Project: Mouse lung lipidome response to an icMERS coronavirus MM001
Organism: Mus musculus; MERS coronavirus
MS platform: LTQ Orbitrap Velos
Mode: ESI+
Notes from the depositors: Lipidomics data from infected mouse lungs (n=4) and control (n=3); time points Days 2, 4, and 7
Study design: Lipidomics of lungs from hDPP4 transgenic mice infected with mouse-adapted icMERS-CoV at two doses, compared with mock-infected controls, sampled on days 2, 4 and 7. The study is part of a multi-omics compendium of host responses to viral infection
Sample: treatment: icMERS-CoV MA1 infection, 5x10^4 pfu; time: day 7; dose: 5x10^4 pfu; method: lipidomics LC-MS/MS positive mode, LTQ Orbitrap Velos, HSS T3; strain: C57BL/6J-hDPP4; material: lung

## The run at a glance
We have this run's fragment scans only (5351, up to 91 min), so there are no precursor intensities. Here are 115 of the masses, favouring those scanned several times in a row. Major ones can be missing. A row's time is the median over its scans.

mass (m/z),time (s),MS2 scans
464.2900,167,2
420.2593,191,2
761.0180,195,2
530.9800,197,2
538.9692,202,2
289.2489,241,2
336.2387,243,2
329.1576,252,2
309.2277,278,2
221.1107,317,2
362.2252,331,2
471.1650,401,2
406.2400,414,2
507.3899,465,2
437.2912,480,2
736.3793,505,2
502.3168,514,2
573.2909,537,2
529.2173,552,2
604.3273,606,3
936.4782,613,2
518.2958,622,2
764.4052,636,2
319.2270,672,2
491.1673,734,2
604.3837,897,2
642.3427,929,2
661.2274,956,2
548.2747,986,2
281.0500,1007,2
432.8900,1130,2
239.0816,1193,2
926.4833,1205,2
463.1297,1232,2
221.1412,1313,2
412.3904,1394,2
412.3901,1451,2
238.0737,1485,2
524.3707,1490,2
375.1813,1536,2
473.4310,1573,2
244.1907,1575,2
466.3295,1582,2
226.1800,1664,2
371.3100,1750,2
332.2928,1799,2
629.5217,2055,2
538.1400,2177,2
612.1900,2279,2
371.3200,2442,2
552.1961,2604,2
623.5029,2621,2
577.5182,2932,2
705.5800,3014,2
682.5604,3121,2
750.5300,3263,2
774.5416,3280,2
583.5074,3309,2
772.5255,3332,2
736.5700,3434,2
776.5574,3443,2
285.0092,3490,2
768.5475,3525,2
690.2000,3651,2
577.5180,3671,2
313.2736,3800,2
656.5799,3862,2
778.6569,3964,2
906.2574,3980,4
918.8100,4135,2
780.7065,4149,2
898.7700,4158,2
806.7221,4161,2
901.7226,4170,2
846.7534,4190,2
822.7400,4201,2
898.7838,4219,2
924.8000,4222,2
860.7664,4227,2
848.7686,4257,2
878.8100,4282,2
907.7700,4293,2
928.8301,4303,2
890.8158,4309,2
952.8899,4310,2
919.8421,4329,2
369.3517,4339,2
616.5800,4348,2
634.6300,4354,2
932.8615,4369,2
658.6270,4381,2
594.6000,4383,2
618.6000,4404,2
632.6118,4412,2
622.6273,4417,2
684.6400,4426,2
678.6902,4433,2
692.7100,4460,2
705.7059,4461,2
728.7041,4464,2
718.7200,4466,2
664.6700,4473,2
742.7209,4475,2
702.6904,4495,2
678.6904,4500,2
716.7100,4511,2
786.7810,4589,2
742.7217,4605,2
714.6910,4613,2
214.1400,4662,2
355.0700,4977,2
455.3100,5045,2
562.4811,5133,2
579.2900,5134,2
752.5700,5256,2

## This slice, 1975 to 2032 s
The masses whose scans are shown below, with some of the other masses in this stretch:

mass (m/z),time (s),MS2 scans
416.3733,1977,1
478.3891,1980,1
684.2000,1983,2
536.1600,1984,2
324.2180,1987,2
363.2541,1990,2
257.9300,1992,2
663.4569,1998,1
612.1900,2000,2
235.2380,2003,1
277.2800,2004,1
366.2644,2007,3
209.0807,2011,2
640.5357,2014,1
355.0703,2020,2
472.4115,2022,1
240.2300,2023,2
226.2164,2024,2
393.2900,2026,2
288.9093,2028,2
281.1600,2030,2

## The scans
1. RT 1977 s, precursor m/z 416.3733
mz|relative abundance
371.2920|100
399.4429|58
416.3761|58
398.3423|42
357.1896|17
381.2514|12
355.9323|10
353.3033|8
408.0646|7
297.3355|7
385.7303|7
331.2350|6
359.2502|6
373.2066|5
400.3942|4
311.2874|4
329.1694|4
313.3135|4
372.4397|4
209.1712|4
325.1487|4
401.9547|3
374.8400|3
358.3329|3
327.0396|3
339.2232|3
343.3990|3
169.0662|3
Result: Tentative composition C24H50NO4+. A better scan would help confirm this. Much of the strong signal is not assigned to this ion.

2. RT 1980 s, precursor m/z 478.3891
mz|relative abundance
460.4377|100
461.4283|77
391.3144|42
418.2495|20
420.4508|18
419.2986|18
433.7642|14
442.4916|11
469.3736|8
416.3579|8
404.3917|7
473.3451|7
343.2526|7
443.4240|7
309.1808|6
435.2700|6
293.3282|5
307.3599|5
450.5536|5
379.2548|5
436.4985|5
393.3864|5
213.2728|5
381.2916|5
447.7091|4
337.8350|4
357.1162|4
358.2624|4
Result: Tentative composition C29H52NO4+. Much of the strong signal is not assigned to this ion.

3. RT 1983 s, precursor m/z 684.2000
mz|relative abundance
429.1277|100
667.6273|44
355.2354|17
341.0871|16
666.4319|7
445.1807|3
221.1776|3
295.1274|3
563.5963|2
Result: Reads as siloxane background ion. A better scan would help confirm this.

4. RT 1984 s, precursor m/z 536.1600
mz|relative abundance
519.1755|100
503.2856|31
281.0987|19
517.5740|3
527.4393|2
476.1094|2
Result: Reads as siloxane background ion. A better scan would help confirm this.

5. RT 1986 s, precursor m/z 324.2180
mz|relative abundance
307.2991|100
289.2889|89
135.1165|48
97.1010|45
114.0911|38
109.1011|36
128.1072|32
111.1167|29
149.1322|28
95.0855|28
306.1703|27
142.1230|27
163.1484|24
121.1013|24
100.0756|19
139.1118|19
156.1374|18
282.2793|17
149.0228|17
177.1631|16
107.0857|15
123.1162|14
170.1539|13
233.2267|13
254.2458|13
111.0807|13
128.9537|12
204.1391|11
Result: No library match. No confident formula. By mass alone: 149.1322 C11H17+, 135.1165 C10H15+, 111.1167 C8H15+, 109.1011 C8H13+, 97.1010 C7H13+.

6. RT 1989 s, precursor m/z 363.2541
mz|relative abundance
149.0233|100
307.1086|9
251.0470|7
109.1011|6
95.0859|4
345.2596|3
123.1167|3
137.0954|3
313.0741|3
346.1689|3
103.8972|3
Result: Likely formula C22H34O4 ([M+H]+, ion C22H35O4+). Class: Benzene and substituted derivatives.
Candidates for C22H34O4 [M+H]+, with the chance of each: 9% Diheptyl phthalate, CCCCCCCOC(=O)c1ccccc1C(=O)OCCCCCCC | 5% 2-tetradecoxycarbonylbenzoic acid, CCCCCCCCCCCCCCOC(=O)c1ccccc1C(=O)O | 4% Diisoheptyl phthalate, CC(C)CCCCOC(=O)c1ccccc1C(=O)OCCCCC(C)C | 82% other

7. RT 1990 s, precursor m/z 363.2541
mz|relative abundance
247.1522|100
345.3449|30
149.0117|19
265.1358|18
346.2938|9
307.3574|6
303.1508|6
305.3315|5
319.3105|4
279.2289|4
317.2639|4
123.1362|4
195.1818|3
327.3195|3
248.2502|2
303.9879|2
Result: The ion is C22H35O4+. A better scan would help confirm this. Much of the strong signal is not assigned to this ion.

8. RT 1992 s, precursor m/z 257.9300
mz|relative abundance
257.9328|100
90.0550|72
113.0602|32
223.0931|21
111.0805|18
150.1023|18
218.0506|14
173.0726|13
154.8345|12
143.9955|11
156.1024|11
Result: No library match. No confident formula.

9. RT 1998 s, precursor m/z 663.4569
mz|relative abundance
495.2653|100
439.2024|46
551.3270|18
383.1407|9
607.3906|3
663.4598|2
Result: Fragments: 495.2653 C30H40O4P+, 439.2024 C26H32O4P+. [M+H]+ of Tris(2,4-di-tert-butylphenyl)phosphate (C42H63O4P); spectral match. CC(C)(C)c1ccc(OP(=O)(Oc2ccc(C(C)(C)C)cc2C(C)(C)C)Oc2ccc(C(C)(C)C)cc2C(C)(C)C)c(C(C)(C)C)c1. Compound class: Organic acids and derivatives > Organic phosphoric acids and derivatives.

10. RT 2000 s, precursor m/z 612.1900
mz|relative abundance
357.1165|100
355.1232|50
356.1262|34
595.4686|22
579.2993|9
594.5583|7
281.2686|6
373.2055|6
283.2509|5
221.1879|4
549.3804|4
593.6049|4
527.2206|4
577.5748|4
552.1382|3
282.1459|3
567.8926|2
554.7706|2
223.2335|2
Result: Tentative composition C27H34NO15+.

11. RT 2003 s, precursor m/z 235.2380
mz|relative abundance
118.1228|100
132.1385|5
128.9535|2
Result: The ion is C12H31N2O2+.

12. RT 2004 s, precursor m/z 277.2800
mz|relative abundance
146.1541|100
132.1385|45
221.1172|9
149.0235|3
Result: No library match. No confident formula.

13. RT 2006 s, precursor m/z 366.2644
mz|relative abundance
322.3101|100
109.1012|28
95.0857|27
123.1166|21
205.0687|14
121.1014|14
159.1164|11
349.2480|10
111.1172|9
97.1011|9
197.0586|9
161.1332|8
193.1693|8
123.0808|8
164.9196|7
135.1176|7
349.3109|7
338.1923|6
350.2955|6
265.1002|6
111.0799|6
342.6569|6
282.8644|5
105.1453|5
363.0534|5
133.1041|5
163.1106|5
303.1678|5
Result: Assigned ions: 109.1012 C8H13+, 95.0857 C7H11+. Tentative composition C21H36NO4+. Much of the strong signal is not assigned to this ion.

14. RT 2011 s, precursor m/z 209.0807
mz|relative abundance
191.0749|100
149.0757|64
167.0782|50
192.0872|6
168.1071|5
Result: Tentative composition C11H13O4+. Much of the strong signal is not assigned to this ion.

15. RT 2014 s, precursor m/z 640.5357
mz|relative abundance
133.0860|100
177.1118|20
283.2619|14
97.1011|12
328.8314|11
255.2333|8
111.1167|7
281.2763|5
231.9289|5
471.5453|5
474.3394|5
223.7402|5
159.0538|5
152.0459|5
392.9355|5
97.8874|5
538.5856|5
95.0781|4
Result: Tentatively CCCCCCCCCCCCCCCCCCOCCOCCOCCOCCOCCOCCOCCOCCO or a related isomer (C34H70O9, [M+NH4]+). Class: Organooxygen compounds.

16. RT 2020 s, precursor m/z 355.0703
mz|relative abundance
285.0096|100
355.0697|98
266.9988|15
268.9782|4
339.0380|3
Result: Reads as siloxane background ion.

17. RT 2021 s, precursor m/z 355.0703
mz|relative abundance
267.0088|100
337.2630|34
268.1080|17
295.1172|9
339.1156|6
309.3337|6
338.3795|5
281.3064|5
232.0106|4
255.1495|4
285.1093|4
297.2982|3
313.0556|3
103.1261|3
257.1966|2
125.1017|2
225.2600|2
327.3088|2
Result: Reads as siloxane background ion. A better scan would help confirm this.

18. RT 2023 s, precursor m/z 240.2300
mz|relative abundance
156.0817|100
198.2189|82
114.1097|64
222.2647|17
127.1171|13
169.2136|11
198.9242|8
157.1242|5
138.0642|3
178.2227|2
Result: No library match. No confident formula. Precursor loses C2H2O to 198.2189.

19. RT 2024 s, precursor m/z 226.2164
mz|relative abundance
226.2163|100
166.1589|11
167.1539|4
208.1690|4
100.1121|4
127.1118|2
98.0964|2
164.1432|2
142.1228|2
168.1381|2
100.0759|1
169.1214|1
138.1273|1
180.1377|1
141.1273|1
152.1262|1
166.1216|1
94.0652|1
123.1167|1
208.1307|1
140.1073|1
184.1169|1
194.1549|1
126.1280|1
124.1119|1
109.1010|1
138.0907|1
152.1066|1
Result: Likely formula C14H27NO ([M+H]+, ion C14H28NO+).

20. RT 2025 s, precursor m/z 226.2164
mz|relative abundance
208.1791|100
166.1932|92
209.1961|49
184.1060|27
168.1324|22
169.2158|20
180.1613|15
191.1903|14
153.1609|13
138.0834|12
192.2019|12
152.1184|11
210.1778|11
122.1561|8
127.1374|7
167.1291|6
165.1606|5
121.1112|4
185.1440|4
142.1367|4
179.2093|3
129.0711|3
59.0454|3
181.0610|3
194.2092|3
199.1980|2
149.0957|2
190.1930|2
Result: The ion is C14H28NO+. A better scan would help confirm this. Much of the strong signal is not assigned to this ion.

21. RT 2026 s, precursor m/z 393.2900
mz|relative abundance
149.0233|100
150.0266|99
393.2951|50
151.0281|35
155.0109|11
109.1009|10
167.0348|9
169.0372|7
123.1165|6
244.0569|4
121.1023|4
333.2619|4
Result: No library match. No confident formula. By mass alone: 123.1165 C9H15+, 109.1009 C8H13+.

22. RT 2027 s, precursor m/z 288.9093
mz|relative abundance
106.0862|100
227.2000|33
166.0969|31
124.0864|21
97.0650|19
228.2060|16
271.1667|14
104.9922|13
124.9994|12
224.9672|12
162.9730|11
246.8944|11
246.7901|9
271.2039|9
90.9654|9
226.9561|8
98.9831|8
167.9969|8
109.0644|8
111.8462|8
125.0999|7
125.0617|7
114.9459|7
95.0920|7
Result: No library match. No confident formula.

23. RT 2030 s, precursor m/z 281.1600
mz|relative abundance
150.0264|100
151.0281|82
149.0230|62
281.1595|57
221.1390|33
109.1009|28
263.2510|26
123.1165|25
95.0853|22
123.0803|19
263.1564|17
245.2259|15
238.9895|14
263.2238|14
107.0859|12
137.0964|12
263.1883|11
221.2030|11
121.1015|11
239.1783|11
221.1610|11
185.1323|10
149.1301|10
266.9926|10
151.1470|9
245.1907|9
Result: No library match. No confident formula. Precursor loses C2H4O2 to 221.1390.

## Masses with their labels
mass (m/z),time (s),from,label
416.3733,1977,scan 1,tentatively C24H50NO4+ (the spectrum may be mixed)
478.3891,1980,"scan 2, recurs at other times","tentatively C29H52NO4+ (the spectrum may be mixed) (perhaps background, or a peak's tail)"
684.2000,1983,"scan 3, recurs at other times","probably a siloxane background ion (perhaps background, or a peak's tail)"
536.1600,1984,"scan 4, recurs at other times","probably a siloxane background ion (perhaps background, or a peak's tail)"
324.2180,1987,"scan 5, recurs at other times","no label (perhaps background, or a peak's tail)"
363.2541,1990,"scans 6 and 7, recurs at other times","probably C22H34O4 [M+H]+ (perhaps background, or a peak's tail)"
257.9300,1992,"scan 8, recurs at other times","no label (perhaps background, or a peak's tail)"
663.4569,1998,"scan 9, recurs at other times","putatively Tris(2,4-di-tert-butylphenyl)phosphate, C42H63O4P [M+H]+, usually a lab contaminant (perhaps background, or a peak's tail)"
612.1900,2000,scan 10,tentatively C27H34NO15+
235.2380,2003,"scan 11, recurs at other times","C12H31N2O2+ (perhaps background, or a peak's tail)"
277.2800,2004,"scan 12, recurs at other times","no label (perhaps background, or a peak's tail)"
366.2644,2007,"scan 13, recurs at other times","tentatively C21H36NO4+ (the spectrum may be mixed) (perhaps background, or a peak's tail)"
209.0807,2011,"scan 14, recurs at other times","tentatively C11H13O4+ (the spectrum may be mixed) (perhaps background, or a peak's tail)"
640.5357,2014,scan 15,"tentatively CCCCCCCCCCCCCCCCCCOCCOCCOCCOCCOCCOCCOCCOCCO or an isomer, C34H70O9 [M+NH4]+, usually a lab contaminant"
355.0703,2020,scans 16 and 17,probably a siloxane background ion
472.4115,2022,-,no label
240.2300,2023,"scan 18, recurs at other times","no label (perhaps background, or a peak's tail)"
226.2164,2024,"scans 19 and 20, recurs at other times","probably C14H27NO [M+H]+ (perhaps background, or a peak's tail)"
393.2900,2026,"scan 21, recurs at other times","no label (perhaps background, or a peak's tail)"
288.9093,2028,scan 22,no label
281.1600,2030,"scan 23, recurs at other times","no label (perhaps background, or a peak's tail)"